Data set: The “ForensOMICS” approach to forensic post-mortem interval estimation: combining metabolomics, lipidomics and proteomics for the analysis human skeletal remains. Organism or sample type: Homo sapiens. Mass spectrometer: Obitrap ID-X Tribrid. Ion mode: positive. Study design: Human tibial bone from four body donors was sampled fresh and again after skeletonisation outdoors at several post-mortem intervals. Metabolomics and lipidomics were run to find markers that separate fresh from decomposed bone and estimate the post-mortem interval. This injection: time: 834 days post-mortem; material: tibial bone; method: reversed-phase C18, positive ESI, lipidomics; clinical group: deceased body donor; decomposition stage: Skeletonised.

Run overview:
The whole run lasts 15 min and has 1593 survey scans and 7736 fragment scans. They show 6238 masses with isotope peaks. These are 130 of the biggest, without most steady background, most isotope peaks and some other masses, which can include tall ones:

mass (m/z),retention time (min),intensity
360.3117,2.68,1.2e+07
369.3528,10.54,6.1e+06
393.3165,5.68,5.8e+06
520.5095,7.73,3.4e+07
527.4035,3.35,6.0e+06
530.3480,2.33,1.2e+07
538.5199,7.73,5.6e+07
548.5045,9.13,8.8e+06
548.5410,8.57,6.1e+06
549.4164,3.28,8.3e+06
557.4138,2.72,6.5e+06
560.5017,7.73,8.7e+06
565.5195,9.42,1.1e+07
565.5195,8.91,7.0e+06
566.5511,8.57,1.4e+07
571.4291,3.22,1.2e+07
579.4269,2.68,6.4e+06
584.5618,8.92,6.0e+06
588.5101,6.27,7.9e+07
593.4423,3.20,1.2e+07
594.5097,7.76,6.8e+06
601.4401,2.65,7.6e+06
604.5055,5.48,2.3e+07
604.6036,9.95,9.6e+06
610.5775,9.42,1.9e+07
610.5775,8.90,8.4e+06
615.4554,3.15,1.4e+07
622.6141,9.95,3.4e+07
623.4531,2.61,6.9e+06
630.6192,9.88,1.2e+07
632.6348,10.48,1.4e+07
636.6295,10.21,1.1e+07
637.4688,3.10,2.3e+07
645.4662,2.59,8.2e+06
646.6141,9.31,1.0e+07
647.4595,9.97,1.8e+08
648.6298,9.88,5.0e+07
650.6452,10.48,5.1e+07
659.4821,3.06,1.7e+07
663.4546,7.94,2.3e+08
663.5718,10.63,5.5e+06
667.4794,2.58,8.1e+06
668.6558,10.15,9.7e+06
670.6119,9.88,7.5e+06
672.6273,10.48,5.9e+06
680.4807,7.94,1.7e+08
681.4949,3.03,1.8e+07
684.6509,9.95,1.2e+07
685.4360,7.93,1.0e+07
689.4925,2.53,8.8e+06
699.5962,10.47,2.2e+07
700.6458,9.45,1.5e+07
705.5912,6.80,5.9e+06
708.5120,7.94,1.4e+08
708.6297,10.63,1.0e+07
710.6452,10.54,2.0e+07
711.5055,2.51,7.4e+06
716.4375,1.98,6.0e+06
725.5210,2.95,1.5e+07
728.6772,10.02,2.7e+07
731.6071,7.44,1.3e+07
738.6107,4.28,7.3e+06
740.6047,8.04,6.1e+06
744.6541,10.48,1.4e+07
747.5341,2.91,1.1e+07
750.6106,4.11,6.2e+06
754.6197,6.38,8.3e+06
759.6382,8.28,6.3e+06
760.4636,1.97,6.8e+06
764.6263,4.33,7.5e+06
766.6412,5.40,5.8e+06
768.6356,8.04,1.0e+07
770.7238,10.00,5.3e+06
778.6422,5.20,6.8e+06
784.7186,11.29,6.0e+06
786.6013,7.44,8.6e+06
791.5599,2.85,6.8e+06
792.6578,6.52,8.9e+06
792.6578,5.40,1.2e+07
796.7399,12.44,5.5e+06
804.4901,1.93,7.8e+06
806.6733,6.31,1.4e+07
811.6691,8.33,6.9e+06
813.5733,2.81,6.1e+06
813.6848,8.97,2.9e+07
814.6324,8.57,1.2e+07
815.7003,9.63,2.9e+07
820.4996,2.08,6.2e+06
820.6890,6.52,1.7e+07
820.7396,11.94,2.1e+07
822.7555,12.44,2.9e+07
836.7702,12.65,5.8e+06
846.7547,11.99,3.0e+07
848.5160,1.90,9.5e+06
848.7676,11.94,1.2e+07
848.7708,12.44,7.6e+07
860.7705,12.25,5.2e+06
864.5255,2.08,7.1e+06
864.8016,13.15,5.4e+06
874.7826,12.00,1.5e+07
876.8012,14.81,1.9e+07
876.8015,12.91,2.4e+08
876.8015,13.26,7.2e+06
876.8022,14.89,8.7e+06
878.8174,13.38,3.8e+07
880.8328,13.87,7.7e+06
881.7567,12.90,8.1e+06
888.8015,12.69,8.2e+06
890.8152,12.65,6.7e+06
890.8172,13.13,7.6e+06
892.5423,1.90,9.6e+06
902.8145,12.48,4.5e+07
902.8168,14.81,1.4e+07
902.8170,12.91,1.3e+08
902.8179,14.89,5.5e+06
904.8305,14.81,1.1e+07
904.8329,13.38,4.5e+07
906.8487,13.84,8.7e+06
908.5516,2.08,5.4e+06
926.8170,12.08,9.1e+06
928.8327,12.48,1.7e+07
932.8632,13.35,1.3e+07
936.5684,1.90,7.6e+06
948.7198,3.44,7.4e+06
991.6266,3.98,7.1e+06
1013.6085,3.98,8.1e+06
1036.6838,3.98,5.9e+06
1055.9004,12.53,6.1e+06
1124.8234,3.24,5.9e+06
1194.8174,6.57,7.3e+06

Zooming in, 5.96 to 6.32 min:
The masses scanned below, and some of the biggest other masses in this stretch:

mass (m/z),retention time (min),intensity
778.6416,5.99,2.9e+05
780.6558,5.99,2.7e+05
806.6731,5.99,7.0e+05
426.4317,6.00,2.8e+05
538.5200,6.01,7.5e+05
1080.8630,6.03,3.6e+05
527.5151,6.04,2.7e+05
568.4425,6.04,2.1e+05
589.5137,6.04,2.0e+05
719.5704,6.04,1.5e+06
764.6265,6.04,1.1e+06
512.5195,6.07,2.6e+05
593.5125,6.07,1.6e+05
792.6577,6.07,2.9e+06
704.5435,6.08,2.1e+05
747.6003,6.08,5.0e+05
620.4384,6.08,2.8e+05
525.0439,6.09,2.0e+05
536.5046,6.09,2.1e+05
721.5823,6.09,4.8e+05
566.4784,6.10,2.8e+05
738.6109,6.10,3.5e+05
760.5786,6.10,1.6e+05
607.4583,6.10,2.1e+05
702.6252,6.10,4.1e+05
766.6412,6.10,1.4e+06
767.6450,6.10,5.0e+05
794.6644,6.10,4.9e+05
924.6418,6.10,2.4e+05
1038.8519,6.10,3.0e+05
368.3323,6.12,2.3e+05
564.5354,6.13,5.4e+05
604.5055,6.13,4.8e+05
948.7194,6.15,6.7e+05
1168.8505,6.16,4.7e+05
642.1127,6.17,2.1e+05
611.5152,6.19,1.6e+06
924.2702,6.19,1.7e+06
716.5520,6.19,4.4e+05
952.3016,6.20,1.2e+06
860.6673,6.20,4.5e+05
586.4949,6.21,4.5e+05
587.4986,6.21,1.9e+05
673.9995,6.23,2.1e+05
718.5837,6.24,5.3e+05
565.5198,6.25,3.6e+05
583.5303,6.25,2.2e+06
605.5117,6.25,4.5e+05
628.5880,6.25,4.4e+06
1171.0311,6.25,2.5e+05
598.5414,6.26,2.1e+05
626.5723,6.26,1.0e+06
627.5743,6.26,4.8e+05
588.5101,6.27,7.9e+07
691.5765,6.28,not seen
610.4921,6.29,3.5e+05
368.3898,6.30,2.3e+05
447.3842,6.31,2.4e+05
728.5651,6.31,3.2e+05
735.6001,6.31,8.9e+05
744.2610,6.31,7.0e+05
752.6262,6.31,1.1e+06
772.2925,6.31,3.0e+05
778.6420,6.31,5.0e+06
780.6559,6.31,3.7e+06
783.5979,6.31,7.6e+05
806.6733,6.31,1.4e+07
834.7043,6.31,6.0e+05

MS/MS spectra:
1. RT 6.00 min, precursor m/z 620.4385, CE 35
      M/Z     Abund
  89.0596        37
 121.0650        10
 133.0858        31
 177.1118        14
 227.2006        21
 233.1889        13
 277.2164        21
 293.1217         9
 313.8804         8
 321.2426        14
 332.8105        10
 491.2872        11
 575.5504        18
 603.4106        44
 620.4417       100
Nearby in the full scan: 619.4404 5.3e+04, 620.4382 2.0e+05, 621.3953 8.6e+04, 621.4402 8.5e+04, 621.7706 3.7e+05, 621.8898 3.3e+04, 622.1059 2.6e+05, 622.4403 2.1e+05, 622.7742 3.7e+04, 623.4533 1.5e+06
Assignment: Precursor loses NH3 to 603.4106. By mass alone: 121.0650 C8H9O+, 89.0596 C4H9O2+. Possible markers: 89.0596 (polyethylene glycol unit). Formula: undetermined. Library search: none. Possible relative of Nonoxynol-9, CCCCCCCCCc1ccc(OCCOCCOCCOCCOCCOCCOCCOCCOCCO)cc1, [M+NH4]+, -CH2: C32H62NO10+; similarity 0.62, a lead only.

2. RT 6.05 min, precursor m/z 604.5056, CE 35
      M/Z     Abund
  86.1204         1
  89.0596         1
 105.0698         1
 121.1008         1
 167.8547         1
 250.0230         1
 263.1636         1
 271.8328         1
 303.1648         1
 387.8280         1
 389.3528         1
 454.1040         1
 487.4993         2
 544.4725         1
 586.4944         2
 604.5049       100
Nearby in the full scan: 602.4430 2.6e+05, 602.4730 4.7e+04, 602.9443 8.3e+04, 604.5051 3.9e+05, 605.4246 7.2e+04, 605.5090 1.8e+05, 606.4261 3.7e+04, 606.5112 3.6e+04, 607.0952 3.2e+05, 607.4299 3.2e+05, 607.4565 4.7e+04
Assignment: Precursor loses H2O to 586.4944. Ranked ion formulas (unconfirmed): C36H66N3O4+, score 0.64. The first would be C36H65N3O4 as [M+H]+. Assuming C36H66N3O4+: fragments: 586.4944 C36H64N3O3+, 544.4725 C35H62NO3+, 487.4993 C33H63N2+, 389.3528 C25H45N2O+, 263.1636 C16H23O3+, 121.1008 C9H13+, 105.0698 C8H9+. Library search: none.

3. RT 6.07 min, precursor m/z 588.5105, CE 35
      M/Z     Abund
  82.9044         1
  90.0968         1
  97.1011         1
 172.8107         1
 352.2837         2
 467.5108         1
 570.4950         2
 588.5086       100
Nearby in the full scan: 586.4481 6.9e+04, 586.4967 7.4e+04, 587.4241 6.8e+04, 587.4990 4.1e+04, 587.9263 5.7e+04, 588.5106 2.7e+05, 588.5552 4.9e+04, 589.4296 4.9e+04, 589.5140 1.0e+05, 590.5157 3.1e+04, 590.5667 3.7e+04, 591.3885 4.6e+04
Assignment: The ion is C36H66N3O3+. This scan alone may not settle the call.

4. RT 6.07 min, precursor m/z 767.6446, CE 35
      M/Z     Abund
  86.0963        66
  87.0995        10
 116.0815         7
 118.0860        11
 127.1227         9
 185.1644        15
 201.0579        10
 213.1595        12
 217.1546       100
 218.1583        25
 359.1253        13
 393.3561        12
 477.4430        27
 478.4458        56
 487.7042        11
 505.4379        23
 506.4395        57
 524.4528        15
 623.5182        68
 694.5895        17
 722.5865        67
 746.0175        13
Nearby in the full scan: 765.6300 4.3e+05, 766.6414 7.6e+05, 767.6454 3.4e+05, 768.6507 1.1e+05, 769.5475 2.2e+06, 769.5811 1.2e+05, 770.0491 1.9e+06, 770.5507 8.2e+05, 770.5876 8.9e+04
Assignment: Precursor loses C2H7N to 722.5865. By mass alone: 127.1227 C7H15N2+, 118.0860 C5H12NO2+, 116.0815 C4H10N3O+, 86.0963 C5H12N+. Possible markers: 86.0963 (leucine or isoleucine immonium). Formula: undetermined. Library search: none.

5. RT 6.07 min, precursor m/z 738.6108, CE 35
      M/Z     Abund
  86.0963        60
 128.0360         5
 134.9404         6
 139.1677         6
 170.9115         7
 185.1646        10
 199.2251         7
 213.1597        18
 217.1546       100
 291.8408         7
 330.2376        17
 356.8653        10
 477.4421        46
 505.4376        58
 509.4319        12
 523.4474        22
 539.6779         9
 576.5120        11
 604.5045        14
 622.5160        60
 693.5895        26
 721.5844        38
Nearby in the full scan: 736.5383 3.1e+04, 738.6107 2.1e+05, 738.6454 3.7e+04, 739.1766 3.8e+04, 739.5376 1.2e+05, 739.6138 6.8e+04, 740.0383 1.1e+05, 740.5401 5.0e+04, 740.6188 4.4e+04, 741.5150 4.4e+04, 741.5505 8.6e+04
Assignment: Tentative composition C39H85N3O7P+. Another ion of the same compound would help confirm this.
Assigned peaks:
- 721.5844 = C39H82N2O7P+
- 693.5895 = C38H82N2O6P+
- 622.5160 = C34H73NO6P+
- 604.5045 = C34H71NO5P+
- 576.5120 = C33H71NO4P+
- 523.4474 = C29H64O5P+
- 509.4319 = C28H62O5P+
- 505.4376 = C29H62O4P+
- 477.4421 = C28H62O3P+
- 330.2376 = C16H32N3O4+
- 217.1546 = C10H21N2O3+
- 213.1597 = C11H21N2O2+
- 185.1646 = C10H21N2O+
- 86.0963 = C5H12N+

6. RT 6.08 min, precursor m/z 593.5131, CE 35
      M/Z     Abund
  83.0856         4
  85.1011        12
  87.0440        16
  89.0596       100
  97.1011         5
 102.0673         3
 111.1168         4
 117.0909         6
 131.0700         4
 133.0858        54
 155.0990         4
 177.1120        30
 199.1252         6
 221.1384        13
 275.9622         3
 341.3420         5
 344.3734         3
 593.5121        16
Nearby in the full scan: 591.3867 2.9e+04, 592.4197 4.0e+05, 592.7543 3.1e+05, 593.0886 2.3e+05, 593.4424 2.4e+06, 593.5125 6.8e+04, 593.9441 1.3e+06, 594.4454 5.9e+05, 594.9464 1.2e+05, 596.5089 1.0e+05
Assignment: By mass alone: 117.0909 C6H13O2+, 97.1011 C7H13+, 89.0596 C4H9O2+, 87.0440 C4H7O2+, 85.1011 C6H13+. Possible markers: 89.0596 (polyethylene glycol unit). Formula: undetermined. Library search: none. The spectrum may be mixed.

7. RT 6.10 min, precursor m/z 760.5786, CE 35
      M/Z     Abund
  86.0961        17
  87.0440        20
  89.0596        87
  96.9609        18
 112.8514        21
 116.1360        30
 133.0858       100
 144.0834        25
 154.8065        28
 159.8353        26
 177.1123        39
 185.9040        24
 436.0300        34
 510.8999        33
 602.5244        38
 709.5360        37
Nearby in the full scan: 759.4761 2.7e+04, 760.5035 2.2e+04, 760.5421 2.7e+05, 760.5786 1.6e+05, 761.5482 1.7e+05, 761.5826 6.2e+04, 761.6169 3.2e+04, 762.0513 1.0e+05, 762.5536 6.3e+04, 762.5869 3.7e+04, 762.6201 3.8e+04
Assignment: Ion C38H82NO13+, likely [M+NH4]+ of C38H78O13; structure open. The spectrum may be mixed.

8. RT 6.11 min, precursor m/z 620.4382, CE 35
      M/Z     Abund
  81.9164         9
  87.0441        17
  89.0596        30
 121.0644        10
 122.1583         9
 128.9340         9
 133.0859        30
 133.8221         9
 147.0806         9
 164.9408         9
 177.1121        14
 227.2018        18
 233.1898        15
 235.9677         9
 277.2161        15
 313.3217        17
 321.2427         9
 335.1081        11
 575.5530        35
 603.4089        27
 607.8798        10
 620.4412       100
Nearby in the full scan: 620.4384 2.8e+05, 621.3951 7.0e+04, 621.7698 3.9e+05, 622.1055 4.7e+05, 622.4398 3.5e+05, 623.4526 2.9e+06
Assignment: By mass alone: 121.0644 C8H9O+, 89.0596 C4H9O2+, 87.0441 C4H7O2+. Possible markers: 89.0596 (polyethylene glycol unit). Formula: undetermined. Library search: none.

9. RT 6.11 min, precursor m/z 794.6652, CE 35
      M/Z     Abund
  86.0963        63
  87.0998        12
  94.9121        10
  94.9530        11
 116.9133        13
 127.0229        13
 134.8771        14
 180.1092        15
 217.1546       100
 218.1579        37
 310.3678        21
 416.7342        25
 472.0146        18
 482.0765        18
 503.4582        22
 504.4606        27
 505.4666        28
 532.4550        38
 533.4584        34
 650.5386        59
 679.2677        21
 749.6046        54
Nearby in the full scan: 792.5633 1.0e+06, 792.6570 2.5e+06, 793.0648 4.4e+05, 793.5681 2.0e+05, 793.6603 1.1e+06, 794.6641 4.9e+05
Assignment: Precursor loses C2H7N to 749.6046. By mass alone: 86.0963 C5H12N+. Possible markers: 86.0963 (leucine or isoleucine immonium). Formula: undetermined. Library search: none.

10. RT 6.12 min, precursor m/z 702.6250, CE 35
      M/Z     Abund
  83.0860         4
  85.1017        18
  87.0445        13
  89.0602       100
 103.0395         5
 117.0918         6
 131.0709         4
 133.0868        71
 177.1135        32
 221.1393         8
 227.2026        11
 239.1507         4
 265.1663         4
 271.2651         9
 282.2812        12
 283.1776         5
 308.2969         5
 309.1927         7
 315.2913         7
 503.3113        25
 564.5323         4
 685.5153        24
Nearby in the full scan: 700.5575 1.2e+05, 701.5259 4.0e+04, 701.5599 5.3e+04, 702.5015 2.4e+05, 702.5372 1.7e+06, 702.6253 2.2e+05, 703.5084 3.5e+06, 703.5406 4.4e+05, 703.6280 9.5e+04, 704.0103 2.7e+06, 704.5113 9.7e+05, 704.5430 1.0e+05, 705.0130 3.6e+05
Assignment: By mass alone: 103.0395 C4H7O3+, 89.0602 C4H9O2+, 87.0445 C4H7O2+, 85.1017 C6H13+. Possible markers: 89.0602 (polyethylene glycol unit). Formula: undetermined. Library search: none. The spectrum may be mixed.

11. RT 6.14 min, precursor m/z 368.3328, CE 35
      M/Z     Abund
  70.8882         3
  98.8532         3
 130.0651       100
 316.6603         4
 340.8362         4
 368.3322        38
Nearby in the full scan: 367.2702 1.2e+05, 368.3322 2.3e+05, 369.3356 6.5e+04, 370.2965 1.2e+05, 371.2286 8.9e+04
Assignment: By mass alone: 130.0651 C9H8N+. Possible markers: 130.0651 (indole methylene). Ranked ion formulas (unconfirmed): C26H42N+, score 0.23. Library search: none.

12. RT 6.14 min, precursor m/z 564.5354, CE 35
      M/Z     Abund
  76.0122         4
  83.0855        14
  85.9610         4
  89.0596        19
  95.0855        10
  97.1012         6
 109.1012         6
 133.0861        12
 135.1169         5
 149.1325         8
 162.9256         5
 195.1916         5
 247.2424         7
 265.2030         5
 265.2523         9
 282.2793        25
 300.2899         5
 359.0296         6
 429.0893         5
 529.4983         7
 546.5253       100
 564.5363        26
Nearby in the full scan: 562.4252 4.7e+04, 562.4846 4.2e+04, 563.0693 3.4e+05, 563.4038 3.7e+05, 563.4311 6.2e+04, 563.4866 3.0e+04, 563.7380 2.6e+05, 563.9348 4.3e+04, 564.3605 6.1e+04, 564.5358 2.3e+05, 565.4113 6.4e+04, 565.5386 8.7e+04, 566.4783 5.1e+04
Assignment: The ion is C36H70NO3+.
Assigned peaks:
- 564.5363 = C36H70NO3+ (precursor)
- 546.5253 = C36H68NO2+
- 529.4983 = C36H65O2+
- 300.2899 = C18H38NO2+
- 282.2793 = C18H36NO+
- 265.2523 = C18H33O+
- 247.2424 = C18H31+
- 149.1325 = C11H17+
- 135.1169 = C10H15+
- 109.1012 = C8H13+
- 97.1012 = C7H13+
- 95.0855 = C7H11+
- 83.0855 = C6H11+

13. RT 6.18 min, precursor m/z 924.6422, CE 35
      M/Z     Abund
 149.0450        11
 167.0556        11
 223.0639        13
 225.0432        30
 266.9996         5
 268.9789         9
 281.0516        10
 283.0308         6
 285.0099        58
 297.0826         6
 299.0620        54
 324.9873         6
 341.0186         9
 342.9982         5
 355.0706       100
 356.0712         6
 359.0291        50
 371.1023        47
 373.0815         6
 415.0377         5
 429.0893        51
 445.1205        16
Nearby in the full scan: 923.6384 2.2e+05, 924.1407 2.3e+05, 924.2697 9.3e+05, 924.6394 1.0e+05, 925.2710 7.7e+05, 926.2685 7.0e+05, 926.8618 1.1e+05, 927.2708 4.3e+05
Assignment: Likely siloxane background ion. The spectrum may be mixed.

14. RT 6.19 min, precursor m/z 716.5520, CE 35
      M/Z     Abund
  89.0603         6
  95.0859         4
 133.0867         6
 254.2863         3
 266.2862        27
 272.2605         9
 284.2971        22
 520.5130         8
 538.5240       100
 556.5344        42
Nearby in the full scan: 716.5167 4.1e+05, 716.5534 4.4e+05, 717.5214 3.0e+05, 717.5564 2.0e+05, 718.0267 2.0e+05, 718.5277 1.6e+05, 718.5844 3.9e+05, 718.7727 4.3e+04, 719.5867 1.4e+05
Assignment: Ranked ion formulas (unconfirmed): C40H80NO5P2+, score 0.12. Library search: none.

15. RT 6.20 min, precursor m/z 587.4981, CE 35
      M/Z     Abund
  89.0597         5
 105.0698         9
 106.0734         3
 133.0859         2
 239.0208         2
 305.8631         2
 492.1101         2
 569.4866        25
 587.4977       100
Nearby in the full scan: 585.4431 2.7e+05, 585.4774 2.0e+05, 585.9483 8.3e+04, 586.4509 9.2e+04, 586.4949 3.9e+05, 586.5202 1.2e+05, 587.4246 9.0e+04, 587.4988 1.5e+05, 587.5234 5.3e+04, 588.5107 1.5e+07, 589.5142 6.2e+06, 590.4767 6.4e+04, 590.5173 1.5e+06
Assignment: Precursor loses H2O to 569.4866. Ranked ion formulas (unconfirmed): C33H67N2O6+, score 0.84. The first would be C33H66N2O6 as [M+H]+. Assuming C33H67N2O6+: fragments: 569.4866 C33H65N2O5+, 105.0698 C8H9+. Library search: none.

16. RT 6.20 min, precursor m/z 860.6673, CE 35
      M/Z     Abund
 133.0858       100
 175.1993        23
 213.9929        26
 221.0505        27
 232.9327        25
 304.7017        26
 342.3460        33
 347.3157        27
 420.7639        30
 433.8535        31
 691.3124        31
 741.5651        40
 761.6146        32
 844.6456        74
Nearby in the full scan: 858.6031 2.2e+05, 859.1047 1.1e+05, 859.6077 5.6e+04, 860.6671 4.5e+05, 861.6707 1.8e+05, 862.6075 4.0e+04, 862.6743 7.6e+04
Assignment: Tentative composition C44H94NO14+. This scan alone may not settle the call.

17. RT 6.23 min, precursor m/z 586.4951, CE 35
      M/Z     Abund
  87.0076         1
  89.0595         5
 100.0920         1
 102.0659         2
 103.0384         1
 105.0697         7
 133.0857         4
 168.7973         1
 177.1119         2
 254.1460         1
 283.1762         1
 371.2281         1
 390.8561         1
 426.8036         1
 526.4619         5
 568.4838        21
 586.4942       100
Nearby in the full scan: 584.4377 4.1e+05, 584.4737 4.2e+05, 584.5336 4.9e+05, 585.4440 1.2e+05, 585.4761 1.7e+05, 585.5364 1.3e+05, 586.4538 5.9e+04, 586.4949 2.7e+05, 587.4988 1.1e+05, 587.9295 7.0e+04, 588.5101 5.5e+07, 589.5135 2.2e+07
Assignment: Precursor loses H2O to 568.4838. By mass alone: 105.0697 C8H9+, 102.0659 C3H8N3O+, 89.0595 C4H9O2+, 87.0076 C3H3O3+. Possible markers: 89.0595 (polyethylene glycol unit). Formula: undetermined. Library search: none.

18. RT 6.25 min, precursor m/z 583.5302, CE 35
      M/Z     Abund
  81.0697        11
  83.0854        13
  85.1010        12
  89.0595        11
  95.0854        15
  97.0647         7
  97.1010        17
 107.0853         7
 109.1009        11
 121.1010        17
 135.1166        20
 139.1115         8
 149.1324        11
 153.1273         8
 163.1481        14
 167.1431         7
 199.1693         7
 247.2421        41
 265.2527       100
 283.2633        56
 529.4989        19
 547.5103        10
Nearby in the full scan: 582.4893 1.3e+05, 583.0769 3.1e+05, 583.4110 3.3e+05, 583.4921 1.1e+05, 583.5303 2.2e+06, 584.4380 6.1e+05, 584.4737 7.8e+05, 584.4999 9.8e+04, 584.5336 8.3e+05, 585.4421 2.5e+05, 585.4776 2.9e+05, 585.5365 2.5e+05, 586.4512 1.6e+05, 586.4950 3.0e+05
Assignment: Ion C36H71O5+, likely [M+H]+ of C36H70O5; structure open.
Candidates for C36H70O5 [M+H]+, with the chance of each:
- 12-(12-hydroxyoctadecanoyloxy)octadecanoic acid, CCCCCCC(O)CCCCCCCCCCC(=O)OC(CCCCCC)CCCCCCCCCCC(=O)O, p=16%
- 12-(7-hydroxyoctadecanoyloxy)octadecanoic acid, CCCCCCCCCCCC(O)CCCCCC(=O)OC(CCCCCC)CCCCCCCCCCC(=O)O, p=5%
- 8-hydroxyoctadecanoyl 8-hydroxyoctadecanoate, CCCCCCCCCCC(O)CCCCCCC(=O)OC(=O)CCCCCCC(O)CCCCCCCCCC, p=3%
- other, p=76%
Assigned peaks:
- 547.5103 = C36H67O3+
- 529.4989 = C36H65O2+
- 283.2633 = C18H35O2+
- 265.2527 = C18H33O+
- 247.2421 = C18H31+
- 199.1693 = C12H23O2+
- 167.1431 = C11H19O+
- 163.1481 = C12H19+
- 153.1273 = C10H17O+
- 149.1324 = C11H17+
- 139.1115 = C9H15O+
- 135.1166 = C10H15+
- 121.1010 = C9H13+
- 109.1009 = C8H13+
- 107.0853 = C8H11+
- 97.1010 = C7H13+
- 97.0647 = C6H9O+
- 95.0854 = C7H11+
- 85.1010 = C6H13+
- 83.0854 = C6H11+
- 81.0697 = C6H9+

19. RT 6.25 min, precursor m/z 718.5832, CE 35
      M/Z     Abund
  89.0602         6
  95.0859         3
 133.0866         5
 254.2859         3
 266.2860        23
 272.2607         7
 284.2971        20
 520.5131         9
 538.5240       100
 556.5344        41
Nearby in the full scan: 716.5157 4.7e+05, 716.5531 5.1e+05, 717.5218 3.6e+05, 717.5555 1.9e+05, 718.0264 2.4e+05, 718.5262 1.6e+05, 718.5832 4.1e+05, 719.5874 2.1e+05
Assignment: Tentative composition C40H80NO9+. The call may need more than this one scan.

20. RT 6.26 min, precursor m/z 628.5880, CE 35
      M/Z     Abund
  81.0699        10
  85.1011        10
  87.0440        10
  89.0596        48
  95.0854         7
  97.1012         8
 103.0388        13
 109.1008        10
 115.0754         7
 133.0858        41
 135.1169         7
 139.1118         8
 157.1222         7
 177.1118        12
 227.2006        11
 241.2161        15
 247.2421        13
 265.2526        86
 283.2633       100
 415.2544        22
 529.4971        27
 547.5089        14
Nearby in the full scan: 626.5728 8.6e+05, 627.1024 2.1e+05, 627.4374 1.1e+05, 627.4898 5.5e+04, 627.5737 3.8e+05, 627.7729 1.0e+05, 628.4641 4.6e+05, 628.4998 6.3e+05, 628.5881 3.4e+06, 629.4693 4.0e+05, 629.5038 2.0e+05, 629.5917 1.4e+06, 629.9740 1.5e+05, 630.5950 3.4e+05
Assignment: Ion C38H78NO5+, likely [M+NH4]+ of C38H74O5; structure open.
Assigned peaks:
- 547.5089 = C36H67O3+
- 529.4971 = C36H65O2+
- 283.2633 = C18H35O2+
- 265.2526 = C18H33O+
- 247.2421 = C18H31+
- 241.2161 = C15H29O2+
- 227.2006 = C14H27O2+
- 157.1222 = C9H17O2+
- 139.1118 = C9H15O+
- 135.1169 = C10H15+
- 115.0754 = C6H11O2+
- 109.1008 = C8H13+
- 103.0388 = C4H7O3+
- 97.1012 = C7H13+
- 95.0854 = C7H11+
- 87.0440 = C4H7O2+
- 85.1011 = C6H13+
- 81.0699 = C6H9+

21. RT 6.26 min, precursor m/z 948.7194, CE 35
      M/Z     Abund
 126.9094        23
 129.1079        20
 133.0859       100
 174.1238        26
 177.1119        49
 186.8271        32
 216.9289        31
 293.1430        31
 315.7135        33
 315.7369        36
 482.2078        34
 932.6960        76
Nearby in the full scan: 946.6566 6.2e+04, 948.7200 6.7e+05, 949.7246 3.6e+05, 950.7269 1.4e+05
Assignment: By mass alone: 174.1238 C7H16N3O2+. Formula: undetermined. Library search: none.

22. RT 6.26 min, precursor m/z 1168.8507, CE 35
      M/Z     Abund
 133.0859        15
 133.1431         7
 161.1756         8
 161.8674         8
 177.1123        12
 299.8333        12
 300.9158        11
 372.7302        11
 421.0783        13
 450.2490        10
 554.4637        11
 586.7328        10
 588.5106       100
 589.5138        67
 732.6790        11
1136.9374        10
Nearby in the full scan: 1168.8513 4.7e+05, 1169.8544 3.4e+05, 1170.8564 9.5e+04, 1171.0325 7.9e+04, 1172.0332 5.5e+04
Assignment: By mass alone: 161.1756 C7H21N4+. Formula: undetermined. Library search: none.

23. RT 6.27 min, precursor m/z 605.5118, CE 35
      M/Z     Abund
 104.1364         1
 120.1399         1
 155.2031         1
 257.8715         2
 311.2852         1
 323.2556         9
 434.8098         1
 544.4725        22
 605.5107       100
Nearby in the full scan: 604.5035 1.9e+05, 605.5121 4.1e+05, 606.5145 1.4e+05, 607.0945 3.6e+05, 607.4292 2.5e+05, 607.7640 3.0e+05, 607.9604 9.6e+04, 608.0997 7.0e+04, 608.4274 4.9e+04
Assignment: Elutes with scan 18, and the two masses fit one molecule, C36H70O5, as [M+H]+ there and [M+Na]+ here. The ion is then C36H70NaO5+.

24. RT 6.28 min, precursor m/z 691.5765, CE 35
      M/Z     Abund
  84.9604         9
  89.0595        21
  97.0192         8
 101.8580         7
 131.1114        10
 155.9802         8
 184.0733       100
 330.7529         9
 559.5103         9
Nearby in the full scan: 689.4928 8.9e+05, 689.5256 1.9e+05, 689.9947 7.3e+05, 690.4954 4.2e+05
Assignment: [M+H]+ of SM 33:0;O2, C38H79N2O6P (rule-based lipid annotation).
Assigned peaks:
- 184.0733 = C5H15NO4P+

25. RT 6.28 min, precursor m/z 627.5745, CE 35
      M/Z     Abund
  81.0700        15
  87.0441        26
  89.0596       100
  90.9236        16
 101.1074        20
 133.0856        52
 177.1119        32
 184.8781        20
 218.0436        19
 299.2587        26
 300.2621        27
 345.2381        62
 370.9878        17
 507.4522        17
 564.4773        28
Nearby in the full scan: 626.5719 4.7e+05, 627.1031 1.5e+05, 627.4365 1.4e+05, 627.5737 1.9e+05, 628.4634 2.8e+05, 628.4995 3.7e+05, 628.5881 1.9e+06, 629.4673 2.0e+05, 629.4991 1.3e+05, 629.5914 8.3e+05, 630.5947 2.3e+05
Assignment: Tentative composition C38H76NO5+. What was isolated is the M+1 isotope of that ion. The spectrum may be mixed.

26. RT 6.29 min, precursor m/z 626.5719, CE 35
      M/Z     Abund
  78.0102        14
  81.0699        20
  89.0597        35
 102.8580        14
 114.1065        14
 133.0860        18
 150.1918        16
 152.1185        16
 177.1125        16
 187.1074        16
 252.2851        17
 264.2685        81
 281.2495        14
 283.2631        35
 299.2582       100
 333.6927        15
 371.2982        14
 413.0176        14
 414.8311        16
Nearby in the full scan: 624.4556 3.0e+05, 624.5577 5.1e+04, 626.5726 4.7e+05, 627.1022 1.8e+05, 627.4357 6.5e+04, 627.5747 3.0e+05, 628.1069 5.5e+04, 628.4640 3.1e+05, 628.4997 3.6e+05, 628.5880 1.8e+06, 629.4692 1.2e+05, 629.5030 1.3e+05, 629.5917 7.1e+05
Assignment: The ion is C38H76NO5+. This scan alone may not settle the call.
Assigned peaks:
- 299.2582 = C18H35O3+
- 283.2631 = C18H35O2+
- 264.2685 = C18H34N+
- 81.0699 = C6H9+

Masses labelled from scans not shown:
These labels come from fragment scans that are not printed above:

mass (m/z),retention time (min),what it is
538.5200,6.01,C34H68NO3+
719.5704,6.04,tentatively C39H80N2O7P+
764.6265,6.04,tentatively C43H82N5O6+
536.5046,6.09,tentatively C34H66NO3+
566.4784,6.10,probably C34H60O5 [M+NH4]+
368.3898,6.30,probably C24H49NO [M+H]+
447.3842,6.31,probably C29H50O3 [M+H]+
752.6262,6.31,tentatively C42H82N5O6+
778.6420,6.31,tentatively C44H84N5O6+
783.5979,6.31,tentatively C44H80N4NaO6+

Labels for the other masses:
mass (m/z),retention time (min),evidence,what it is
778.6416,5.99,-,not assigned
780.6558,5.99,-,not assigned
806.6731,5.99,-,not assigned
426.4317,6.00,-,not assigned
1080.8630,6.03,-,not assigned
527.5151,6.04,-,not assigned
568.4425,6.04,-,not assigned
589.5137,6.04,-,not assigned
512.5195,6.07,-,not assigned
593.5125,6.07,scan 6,not assigned
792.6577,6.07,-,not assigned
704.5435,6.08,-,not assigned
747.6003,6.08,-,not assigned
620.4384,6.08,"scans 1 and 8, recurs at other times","not assigned (perhaps background, or a peak's tail)"
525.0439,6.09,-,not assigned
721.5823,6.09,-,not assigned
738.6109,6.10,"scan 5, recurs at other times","tentatively C39H85N3O7P+ (perhaps background, or a peak's tail)"
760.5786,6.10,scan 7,probably C38H78O13 [M+NH4]+ (the spectrum may be mixed)
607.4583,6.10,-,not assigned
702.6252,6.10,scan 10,not assigned
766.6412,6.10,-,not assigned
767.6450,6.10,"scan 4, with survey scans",probably an isotope peak of 766.6412
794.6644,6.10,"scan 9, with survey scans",probably an isotope peak of 792.6577
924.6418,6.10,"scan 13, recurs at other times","probably a siloxane background ion (perhaps background, or a peak's tail)"
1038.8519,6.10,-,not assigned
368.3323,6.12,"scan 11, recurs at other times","not assigned (perhaps background, or a peak's tail)"
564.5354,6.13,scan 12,C36H70NO3+
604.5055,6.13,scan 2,not assigned
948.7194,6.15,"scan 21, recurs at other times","not assigned (perhaps background, or a peak's tail)"
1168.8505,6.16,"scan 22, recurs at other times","not assigned (perhaps background, or a peak's tail)"
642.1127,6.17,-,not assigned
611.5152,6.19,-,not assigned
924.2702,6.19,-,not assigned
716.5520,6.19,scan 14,not assigned
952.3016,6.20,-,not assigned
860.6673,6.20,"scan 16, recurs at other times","tentatively C44H94NO14+ (perhaps background, or a peak's tail)"
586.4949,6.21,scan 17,not assigned
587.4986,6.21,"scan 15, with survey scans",probably an isotope peak of 586.4949
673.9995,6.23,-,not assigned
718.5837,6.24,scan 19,tentatively C40H80NO9+
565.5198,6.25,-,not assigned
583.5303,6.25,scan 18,probably C36H70O5 [M+H]+
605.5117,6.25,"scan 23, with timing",probably [M+Na]+ of the molecule that gives 583.5303 (C36H70O5)
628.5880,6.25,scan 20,probably C38H74O5 [M+NH4]+
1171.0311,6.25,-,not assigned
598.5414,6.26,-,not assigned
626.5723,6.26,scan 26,probably C38H76NO5+
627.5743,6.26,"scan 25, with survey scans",probably an isotope peak of 626.5723
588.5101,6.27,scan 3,probably C36H66N3O3+
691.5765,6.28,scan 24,"SM 33:0;O2, C38H79N2O6P [M+H]+ (not in the survey scan, so doubtful)"
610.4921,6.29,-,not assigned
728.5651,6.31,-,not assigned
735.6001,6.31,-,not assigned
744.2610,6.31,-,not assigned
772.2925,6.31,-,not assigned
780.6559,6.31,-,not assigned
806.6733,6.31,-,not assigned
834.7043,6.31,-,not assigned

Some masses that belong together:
- At 6.25 min, 2 masses probably come from one molecule, C36H70O5: 583.5303 [M+H]+ and 605.5117 [M+Na]+.